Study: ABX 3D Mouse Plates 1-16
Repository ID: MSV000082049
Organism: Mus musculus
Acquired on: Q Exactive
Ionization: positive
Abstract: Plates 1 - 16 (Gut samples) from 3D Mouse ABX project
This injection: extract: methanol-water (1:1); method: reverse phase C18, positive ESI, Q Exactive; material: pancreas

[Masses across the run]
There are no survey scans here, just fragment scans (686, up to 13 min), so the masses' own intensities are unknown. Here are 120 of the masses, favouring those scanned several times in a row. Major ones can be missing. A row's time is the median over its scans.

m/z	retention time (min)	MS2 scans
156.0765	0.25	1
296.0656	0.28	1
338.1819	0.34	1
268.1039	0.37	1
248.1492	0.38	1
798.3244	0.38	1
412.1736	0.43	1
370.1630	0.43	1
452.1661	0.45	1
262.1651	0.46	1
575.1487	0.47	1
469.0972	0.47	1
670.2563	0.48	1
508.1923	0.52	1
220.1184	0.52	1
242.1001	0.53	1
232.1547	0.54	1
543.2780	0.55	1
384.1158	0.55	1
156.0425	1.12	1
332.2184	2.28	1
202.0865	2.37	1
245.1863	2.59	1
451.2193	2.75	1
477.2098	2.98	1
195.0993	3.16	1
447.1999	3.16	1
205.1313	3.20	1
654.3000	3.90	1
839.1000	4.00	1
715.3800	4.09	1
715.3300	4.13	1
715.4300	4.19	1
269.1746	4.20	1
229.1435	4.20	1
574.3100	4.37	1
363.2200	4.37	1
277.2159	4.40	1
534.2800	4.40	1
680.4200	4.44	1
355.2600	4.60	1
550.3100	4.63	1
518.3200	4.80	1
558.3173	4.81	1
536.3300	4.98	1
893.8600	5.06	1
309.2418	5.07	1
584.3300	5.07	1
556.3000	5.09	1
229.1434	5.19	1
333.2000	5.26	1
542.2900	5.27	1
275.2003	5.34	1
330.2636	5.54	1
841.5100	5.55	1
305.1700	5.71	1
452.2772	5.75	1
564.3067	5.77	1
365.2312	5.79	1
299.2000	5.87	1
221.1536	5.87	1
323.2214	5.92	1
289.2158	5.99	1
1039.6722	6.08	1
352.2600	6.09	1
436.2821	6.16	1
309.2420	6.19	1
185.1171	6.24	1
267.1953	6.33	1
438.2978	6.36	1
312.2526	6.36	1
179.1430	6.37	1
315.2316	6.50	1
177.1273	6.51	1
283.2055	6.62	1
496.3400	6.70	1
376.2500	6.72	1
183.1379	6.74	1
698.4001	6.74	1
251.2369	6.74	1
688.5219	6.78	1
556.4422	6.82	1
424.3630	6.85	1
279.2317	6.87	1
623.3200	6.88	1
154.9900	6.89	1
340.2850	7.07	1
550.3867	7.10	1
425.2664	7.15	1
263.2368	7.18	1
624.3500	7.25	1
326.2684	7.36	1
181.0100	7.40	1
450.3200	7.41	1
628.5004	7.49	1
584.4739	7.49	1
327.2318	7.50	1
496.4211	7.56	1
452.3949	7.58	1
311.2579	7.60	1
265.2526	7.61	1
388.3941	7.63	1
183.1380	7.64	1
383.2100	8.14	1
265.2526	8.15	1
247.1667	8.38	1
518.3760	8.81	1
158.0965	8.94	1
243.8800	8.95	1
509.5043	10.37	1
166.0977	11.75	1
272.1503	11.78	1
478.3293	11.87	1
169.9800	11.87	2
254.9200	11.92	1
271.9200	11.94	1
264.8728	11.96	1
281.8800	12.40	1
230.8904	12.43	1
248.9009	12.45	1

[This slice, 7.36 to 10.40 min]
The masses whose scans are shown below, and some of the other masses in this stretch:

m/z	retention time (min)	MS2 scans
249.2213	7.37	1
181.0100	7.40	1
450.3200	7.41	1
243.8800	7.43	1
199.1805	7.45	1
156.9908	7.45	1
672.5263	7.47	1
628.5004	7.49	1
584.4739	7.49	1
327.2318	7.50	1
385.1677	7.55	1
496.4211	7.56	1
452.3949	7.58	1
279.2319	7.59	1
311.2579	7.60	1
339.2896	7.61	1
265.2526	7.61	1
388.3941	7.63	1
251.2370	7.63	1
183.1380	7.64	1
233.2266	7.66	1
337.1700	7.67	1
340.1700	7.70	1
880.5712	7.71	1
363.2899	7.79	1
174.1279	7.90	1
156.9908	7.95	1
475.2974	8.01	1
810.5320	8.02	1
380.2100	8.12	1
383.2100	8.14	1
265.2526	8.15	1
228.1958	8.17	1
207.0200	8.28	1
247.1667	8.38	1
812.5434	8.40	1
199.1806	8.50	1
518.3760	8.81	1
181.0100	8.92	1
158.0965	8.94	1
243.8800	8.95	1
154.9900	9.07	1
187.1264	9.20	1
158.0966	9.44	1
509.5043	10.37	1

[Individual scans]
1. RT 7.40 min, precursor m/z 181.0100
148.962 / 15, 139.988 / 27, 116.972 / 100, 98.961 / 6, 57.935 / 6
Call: Reads as inorganic or metal-containing ion. Estimated probability 0.80.

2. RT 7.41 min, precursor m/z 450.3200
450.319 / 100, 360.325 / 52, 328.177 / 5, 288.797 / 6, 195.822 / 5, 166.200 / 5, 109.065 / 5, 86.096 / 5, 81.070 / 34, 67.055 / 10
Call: Tentative composition C24H45NNaO5+. A better scan would help confirm this. Estimated probability 0.72.
Annotated peaks: 450.319: C24H45NNaO5+ (precursor) | 109.065: C7H9O+ | 86.096: C5H12N+ | 81.070: C6H9+ | 67.055: C5H7+

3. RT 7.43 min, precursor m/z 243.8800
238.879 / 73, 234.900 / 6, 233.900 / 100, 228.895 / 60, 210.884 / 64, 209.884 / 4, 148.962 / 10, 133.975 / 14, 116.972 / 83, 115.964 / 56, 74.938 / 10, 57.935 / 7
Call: Reads as inorganic or metal-containing ion. Estimated probability 0.80.

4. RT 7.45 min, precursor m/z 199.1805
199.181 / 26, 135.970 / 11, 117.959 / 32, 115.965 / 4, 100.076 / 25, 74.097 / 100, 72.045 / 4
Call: C11H23N2O+; most likely C11H22N2O as [M+H]+. No structure assigned. Estimated probability 0.76. Class: Organic carbonic acids and derivatives.
Chance of each structure for C11H22N2O [M+H]+: 3-cyclohexyl-1,1-diethylurea, CCN(CC)C(=O)NC1CCCCC1 49% | not listed 51%
Annotated peaks: 199.181: C11H23N2O+ (precursor) | 100.076: C5H10NO+ | 74.097: C4H12N+ | 72.045: C3H6NO+

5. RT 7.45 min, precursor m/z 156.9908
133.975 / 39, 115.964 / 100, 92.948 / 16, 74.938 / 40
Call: Reads as inorganic or metal-containing ion. Estimated probability 0.80.

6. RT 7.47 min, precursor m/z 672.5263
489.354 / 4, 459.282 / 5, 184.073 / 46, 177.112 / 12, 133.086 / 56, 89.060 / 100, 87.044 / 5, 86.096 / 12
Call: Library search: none. Formula: undetermined. By mass alone: 133.086 C6H13O3+, 89.060 C4H9O2+, 87.044 C4H7O2+, 86.096 C5H12N+. Commonly read as 133.086 (polyethylene glycol unit), 89.060 (polyethylene glycol unit), though other structures fit.

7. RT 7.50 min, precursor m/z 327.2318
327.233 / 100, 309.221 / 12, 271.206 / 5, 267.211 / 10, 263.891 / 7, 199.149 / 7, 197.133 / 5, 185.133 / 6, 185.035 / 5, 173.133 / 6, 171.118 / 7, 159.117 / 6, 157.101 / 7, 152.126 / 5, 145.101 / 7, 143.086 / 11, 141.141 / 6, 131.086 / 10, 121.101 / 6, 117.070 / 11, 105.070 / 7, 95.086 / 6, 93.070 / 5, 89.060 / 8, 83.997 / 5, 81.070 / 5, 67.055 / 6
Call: The ion is C22H31O2+. Estimated probability 0.99.
Annotated peaks: 327.233: C22H31O2+ (precursor) | 309.221: C22H29O+ | 271.206: C19H27O+ | 267.211: C20H27+ | 199.149: C15H19+ | 197.133: C15H17+ | 185.133: C14H17+ | 173.133: C13H17+ | 171.118: C13H15+ | 159.117: C12H15+ | 157.101: C12H13+ | 145.101: C11H13+ | 143.086: C11H11+ | 131.086: C10H11+ | 121.101: C9H13+ | 117.070: C9H9+ | 105.070: C8H9+ | 95.086: C7H11+ | 93.070: C7H9+ | 81.070: C6H9+ | 67.055: C5H7+

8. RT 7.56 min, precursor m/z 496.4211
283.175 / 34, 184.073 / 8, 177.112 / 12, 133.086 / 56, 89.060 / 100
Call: C26H58NO7+; most likely C26H54O7 as [M+NH4]+. No structure assigned. Estimated probability 0.92. Class: Organooxygen compounds.
Annotated peaks: 283.175: C12H27O7+

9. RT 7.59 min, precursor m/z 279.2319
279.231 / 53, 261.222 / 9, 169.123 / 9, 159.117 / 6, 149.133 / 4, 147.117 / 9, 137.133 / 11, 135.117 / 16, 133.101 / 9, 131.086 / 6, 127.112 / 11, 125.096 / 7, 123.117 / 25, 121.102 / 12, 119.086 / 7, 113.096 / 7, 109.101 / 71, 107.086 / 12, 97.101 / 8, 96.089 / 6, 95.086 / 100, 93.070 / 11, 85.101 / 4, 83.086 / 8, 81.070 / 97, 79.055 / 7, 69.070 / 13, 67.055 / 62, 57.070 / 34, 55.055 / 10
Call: The ion is C18H31O2+. Estimated probability 1.00. Class: Fatty Acyls.
Annotated peaks: 279.231: C18H31O2+ (precursor) | 261.222: C18H29O+ | 169.123: C10H17O2+ | 149.133: C11H17+ | 147.117: C11H15+ | 137.133: C10H17+ | 135.117: C10H15+ | 133.101: C10H13+ | 131.086: C10H11+ | 127.112: C8H15O+ | 125.096: C8H13O+ | 123.117: C9H15+ | 121.102: C9H13+ | 119.086: C9H11+ | 113.096: C7H13O+ | 109.101: C8H13+ | 107.086: C8H11+ | 97.101: C7H13+ | 95.086: C7H11+ | 93.070: C7H9+ | 85.101: C6H13+ | 83.086: C6H11+ | 81.070: C6H9+ | 79.055: C6H7+ | 69.070: C5H9+ | 67.055: C5H7+ | 57.070: C4H9+ | 55.055: C4H7+

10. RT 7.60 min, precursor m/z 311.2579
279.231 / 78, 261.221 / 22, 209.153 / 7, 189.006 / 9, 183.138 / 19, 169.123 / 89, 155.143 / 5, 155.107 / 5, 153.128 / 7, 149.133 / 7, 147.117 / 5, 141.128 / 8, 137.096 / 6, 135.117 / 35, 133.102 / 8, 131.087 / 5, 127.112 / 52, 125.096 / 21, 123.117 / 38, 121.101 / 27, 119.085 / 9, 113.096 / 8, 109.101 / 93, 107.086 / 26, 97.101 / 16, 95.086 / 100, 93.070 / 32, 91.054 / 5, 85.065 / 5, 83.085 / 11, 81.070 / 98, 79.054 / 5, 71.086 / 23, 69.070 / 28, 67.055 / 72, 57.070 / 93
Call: The ion is C19H35O3+. Estimated probability 1.00.
Annotated peaks: 279.231: C18H31O2+ | 261.221: C18H29O+ | 209.153: C13H21O2+ | 183.138: C11H19O2+ | 169.123: C10H17O2+ | 155.143: C10H19O+ | 155.107: C9H15O2+ | 153.128: C10H17O+ | 149.133: C11H17+ | 147.117: C11H15+ | 141.128: C9H17O+ | 137.096: C9H13O+ | 135.117: C10H15+ | 133.102: C10H13+ | 127.112: C8H15O+ | 125.096: C8H13O+ | 123.117: C9H15+ | 121.101: C9H13+ | 119.085: C9H11+ | 113.096: C7H13O+ | 109.101: C8H13+ | 107.086: C8H11+ | 97.101: C7H13+ | 95.086: C7H11+ | 93.070: C7H9+ | 91.054: C7H7+ | 85.065: C5H9O+ | 83.085: C6H11+ | 81.070: C6H9+ | 79.054: C6H7+ | 71.086: C5H11+ | 69.070: C5H9+ | 67.055: C5H7+ | 57.070: C4H9+

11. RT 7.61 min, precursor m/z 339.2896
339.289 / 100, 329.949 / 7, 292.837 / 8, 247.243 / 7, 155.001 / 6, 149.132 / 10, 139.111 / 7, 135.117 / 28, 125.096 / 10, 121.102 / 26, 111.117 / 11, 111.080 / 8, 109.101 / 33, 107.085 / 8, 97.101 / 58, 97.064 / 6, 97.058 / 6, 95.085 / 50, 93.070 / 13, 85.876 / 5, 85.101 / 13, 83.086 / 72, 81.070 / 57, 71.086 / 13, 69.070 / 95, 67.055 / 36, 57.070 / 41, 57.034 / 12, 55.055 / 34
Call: C21H39O3+; most likely C21H40O4 as [M+H-H2O]+. No structure assigned. Estimated probability 0.97. Class: Glycerolipids.
Annotated peaks: 339.289: C21H39O3+ (precursor) | 247.243: C18H31+ | 149.132: C11H17+ | 135.117: C10H15+ | 125.096: C8H13O+ | 121.102: C9H13+ | 111.117: C8H15+ | 111.080: C7H11O+ | 109.101: C8H13+ | 107.085: C8H11+ | 97.101: C7H13+ | 97.064: C6H9O+ | 95.085: C7H11+ | 93.070: C7H9+ | 85.101: C6H13+ | 83.086: C6H11+ | 81.070: C6H9+ | 71.086: C5H11+ | 69.070: C5H9+ | 67.055: C5H7+ | 57.070: C4H9+ | 57.034: C3H5O+ | 55.055: C4H7+

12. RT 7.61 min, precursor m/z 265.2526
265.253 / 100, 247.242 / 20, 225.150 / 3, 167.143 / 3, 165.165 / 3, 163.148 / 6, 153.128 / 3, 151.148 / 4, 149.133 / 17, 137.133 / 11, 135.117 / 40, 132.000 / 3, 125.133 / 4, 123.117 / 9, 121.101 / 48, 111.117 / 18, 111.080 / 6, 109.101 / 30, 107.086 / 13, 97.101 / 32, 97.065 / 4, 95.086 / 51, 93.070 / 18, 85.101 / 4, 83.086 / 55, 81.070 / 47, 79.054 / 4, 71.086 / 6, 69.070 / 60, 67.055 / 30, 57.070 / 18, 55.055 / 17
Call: [M+H-H2O]+ of FA 18:1, C18H34O2; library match, given at the level the spectrum supports.
Annotated peaks: 265.253: C18H33O+ (precursor) | 247.242: C18H31+ | 165.165: C12H21+ | 163.148: C12H19+ | 153.128: C10H17O+ | 151.148: C11H19+ | 149.133: C11H17+ | 137.133: C10H17+ | 135.117: C10H15+ | 125.133: C9H17+ | 123.117: C9H15+ | 121.101: C9H13+ | 111.117: C8H15+ | 111.080: C7H11O+ | 109.101: C8H13+ | 107.086: C8H11+ | 97.101: C7H13+ | 97.065: C6H9O+ | 95.086: C7H11+ | 93.070: C7H9+ | 85.101: C6H13+ | 83.086: C6H11+ | 81.070: C6H9+ | 79.054: C6H7+ | 71.086: C5H11+ | 69.070: C5H9+ | 67.055: C5H7+ | 57.070: C4H9+ | 55.055: C4H7+

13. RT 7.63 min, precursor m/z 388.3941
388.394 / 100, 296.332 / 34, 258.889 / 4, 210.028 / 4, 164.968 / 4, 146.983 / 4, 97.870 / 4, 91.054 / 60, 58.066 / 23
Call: [M]+ of C27H50N: N-Benzyldimethylstearyl ammonium, CCCCCCCCCCCCCCCCCC[N+](C)(C)Cc1ccccc1, or an isomer much like it. Estimated probability 0.96. Class: Benzene and substituted derivatives.
Annotated peaks: 388.394: C27H50N+ (precursor) | 296.332: C20H42N+ | 91.054: C7H7+ | 58.066: C3H8N+

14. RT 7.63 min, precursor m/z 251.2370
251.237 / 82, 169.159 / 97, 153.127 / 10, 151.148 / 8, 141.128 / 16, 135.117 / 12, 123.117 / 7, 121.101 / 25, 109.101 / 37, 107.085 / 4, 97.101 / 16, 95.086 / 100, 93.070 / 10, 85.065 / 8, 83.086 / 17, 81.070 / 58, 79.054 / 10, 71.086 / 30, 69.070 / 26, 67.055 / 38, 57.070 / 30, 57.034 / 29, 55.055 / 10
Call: The ion is C17H31O+. Estimated probability 1.00. Class: Organooxygen compounds.
Annotated peaks: 251.237: C17H31O+ (precursor) | 169.159: C11H21O+ | 153.127: C10H17O+ | 151.148: C11H19+ | 141.128: C9H17O+ | 135.117: C10H15+ | 123.117: C9H15+ | 121.101: C9H13+ | 109.101: C8H13+ | 107.085: C8H11+ | 97.101: C7H13+ | 95.086: C7H11+ | 93.070: C7H9+ | 85.065: C5H9O+ | 83.086: C6H11+ | 81.070: C6H9+ | 79.054: C6H7+ | 71.086: C5H11+ | 69.070: C5H9+ | 67.055: C5H7+ | 57.070: C4H9+ | 57.034: C3H5O+ | 55.055: C4H7+

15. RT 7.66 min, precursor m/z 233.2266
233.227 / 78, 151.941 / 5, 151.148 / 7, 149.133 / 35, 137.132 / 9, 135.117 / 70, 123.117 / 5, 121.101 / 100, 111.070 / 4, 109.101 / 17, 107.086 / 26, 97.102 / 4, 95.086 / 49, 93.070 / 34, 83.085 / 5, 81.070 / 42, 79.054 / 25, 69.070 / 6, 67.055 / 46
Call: The ion is C17H29+. Estimated probability 1.00.
Annotated peaks: 233.227: C17H29+ (precursor) | 151.148: C11H19+ | 149.133: C11H17+ | 137.132: C10H17+ | 135.117: C10H15+ | 123.117: C9H15+ | 121.101: C9H13+ | 109.101: C8H13+ | 107.086: C8H11+ | 97.102: C7H13+ | 95.086: C7H11+ | 93.070: C7H9+ | 83.085: C6H11+ | 81.070: C6H9+ | 79.054: C6H7+ | 69.070: C5H9+ | 67.055: C5H7+

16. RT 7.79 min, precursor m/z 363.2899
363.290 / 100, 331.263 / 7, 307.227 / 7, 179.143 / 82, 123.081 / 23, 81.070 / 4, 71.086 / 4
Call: The ion is C23H39O3+. Estimated probability 0.96. Class: Fatty Acyls.
Annotated peaks: 363.290: C23H39O3+ (precursor) | 331.263: C22H35O2+ | 307.227: C19H31O3+ | 179.143: C12H19O+ | 123.081: C8H11O+ | 81.070: C6H9+ | 71.086: C5H11+

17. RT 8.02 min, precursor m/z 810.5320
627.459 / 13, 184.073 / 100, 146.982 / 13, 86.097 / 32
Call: C44H77NO10P+; most likely C44H76NO10P as [M+H]+. No structure assigned. Estimated probability 0.90. Class: Glycerophospholipids.
Chance of each structure: CCCCCCCCCCCCCCCC(=O)OCC(COP(=O)([O-])OCC[N+](C)(C)C)OC(=O)CCCC=CCC1C=CC(=O)C1=CC1OC1CCCCC as [M+H]+ 4% | CCCCCC=CC=CC(=O)CCCCCCCC(=O)OC(COC(=O)CCCCCCCCc1oc(CCC)c(C)c1C)COP(=O)(O)OCC[N+](C)(C)C as [M+H]+ 3% | CCC=CCC(O)C=CC=CCCCCCCCC(=O)OC(COC(=O)CCCCCCCCc1oc(CCC)c(C)c1C)COP(=O)(O)OCC[N+](C)(C)C as [M+H]+ 3% | CCC=CCC(O)C=CC=CCCCCCCCC(=O)OCC(COP(=O)(O)OCC[N+](C)(C)C)OC(=O)CCCCCCCCc1oc(CCC)c(C)c1C as [M+H]+ 3% | not listed 87%
Annotated peaks: 627.459: C32H68O9P+ | 184.073: C5H15NO4P+ | 86.097: C5H12N+

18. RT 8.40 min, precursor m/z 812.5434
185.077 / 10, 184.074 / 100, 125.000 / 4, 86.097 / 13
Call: The ion is C44H79NO10P+. Estimated probability 0.97. Class: Glycerophospholipids.
Annotated peaks: 184.074: C5H15NO4P+ | 125.000: C2H6O4P+ | 86.097: C5H12N+

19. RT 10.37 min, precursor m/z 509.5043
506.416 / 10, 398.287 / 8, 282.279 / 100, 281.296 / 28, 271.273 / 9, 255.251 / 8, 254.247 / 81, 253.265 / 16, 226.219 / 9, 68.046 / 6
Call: C32H65N2O2+; most likely C32H64N2O2 as [M+H]+. No structure assigned. Estimated probability 0.92. Class: Fatty Acyls.
Chance of each structure for C32H64N2O2 [M+H]+: N-[2-(tetradecanoylamino)ethyl]hexadecanamide, CCCCCCCCCCCCCCCC(=O)NCCNC(=O)CCCCCCCCCCCCC 50% | not listed 50%
Annotated peaks: 282.279: C18H36NO+ | 281.296: C18H37N2+ | 254.247: C16H32NO+ | 253.265: C16H33N2+

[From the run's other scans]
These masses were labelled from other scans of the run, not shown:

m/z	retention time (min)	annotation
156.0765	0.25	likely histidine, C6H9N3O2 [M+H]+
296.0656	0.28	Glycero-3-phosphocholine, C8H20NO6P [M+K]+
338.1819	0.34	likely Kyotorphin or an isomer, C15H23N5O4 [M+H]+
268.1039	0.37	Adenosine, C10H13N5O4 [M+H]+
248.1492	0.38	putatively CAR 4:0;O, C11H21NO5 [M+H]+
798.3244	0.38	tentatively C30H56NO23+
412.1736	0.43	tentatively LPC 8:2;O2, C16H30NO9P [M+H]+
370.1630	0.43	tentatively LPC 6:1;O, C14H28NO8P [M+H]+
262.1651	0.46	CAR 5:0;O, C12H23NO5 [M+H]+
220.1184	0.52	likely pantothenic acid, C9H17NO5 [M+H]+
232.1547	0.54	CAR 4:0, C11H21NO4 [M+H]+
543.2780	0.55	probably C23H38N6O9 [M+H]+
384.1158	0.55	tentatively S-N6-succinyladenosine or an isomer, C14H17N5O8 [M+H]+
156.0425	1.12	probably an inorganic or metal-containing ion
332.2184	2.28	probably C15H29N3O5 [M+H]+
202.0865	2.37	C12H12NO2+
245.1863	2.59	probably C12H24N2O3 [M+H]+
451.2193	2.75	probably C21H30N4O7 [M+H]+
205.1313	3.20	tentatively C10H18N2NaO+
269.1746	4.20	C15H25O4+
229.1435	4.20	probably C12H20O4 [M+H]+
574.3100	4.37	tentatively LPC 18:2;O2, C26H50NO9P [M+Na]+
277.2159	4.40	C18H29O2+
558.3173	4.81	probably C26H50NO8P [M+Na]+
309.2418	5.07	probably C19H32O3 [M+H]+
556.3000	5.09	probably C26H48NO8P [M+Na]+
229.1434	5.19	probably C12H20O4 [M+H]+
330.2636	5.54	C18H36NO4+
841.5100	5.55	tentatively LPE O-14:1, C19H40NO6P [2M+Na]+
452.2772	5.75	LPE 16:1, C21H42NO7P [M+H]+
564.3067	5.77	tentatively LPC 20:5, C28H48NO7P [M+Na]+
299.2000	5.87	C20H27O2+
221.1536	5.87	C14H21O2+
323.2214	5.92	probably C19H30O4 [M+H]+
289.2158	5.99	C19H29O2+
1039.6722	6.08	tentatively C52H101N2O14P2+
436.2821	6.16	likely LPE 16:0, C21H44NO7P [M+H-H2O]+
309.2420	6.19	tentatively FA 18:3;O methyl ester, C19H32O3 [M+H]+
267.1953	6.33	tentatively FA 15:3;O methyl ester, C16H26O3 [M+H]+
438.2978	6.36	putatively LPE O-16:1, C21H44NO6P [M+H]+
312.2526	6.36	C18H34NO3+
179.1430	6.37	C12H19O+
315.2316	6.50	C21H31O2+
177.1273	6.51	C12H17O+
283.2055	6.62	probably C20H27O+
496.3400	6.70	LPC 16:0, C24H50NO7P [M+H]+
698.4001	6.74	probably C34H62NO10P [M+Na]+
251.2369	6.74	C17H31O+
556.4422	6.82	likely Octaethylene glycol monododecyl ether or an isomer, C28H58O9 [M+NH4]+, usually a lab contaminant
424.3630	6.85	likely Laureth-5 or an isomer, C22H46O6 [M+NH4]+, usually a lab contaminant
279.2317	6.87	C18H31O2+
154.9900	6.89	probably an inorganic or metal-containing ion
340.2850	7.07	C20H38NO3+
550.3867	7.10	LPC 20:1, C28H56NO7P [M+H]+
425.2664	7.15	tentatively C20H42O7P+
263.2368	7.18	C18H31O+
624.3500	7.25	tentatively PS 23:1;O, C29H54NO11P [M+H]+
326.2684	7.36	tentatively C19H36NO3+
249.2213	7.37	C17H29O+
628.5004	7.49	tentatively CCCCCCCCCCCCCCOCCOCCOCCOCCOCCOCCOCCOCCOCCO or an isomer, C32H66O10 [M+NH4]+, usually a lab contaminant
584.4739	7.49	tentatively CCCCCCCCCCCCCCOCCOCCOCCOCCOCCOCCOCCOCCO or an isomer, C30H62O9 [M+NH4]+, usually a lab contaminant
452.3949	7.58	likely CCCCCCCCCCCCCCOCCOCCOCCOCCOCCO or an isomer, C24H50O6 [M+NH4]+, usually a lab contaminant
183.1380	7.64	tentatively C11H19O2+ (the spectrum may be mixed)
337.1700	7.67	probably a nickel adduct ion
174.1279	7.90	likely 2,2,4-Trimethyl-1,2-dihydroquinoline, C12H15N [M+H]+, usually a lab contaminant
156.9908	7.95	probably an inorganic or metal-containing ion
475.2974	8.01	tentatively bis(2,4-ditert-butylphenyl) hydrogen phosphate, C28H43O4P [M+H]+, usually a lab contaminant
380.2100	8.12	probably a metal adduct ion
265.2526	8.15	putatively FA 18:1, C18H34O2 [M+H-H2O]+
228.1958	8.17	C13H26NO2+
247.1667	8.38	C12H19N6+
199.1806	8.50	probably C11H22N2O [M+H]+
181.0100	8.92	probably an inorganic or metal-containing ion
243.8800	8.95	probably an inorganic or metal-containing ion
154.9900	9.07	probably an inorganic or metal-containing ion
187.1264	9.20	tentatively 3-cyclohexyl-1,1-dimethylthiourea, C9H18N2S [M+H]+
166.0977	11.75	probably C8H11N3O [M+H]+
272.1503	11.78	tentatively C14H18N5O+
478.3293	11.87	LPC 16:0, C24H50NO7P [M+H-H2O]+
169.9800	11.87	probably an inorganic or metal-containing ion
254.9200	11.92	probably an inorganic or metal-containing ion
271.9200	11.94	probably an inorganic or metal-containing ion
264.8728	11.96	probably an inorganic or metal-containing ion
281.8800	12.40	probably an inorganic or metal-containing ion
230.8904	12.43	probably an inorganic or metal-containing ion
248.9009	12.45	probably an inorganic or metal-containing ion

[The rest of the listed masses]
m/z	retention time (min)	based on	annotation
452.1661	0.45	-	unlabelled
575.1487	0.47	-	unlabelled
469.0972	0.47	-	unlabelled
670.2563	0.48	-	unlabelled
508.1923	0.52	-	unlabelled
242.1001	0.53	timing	probably [M+Na]+ of the molecule that gives 220.1184 (likely pantothenic acid)
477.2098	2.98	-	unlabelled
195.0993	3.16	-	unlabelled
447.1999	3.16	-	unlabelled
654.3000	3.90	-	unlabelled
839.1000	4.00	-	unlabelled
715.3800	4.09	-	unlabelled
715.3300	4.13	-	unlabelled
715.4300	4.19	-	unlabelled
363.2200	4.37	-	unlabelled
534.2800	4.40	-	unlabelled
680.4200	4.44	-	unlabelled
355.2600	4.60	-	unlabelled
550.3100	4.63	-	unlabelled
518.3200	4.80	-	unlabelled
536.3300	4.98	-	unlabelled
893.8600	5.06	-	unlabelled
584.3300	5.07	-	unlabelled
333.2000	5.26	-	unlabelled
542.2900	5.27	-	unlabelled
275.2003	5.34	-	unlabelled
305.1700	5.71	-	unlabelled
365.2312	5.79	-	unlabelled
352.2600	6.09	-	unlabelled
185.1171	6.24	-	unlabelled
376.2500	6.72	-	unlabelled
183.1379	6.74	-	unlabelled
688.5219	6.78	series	likely a PEG-type polymer or detergent, in a series 44.026 Da apart in neutral mass
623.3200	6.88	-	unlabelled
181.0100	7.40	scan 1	probably an inorganic or metal-containing ion
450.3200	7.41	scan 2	tentatively C24H45NNaO5+
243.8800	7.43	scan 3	probably an inorganic or metal-containing ion
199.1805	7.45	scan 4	probably C11H22N2O [M+H]+
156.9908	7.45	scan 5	probably an inorganic or metal-containing ion
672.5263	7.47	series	likely a PEG-type polymer or detergent, in a series 44.026 Da apart in neutral mass
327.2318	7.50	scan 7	C22H31O2+
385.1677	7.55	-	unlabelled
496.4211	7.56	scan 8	probably C26H54O7 [M+NH4]+, in a PEG-type series, so probably a contaminant
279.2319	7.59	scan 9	C18H31O2+
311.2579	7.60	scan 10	C19H35O3+
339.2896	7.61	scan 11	probably C21H40O4 [M+H-H2O]+
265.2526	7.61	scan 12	putatively FA 18:1, C18H34O2 [M+H-H2O]+
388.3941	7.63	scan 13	N-Benzyldimethylstearyl ammonium or an isomer, C27H50N [M]+, usually a lab contaminant
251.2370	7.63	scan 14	C17H31O+
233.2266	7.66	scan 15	C17H29+
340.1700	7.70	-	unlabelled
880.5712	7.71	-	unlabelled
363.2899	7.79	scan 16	C23H39O3+
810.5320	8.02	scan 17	probably C44H76NO10P [M+H]+
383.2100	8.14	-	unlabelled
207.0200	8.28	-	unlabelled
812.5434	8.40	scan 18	C44H79NO10P+
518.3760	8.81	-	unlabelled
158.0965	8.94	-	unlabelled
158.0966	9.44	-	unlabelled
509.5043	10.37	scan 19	probably C32H64N2O2 [M+H]+

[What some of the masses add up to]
- At 0.52 min, 2 masses probably come from one molecule, likely pantothenic acid (C9H17NO5): 220.1184 [M+H]+ and 242.1001 [M+Na]+.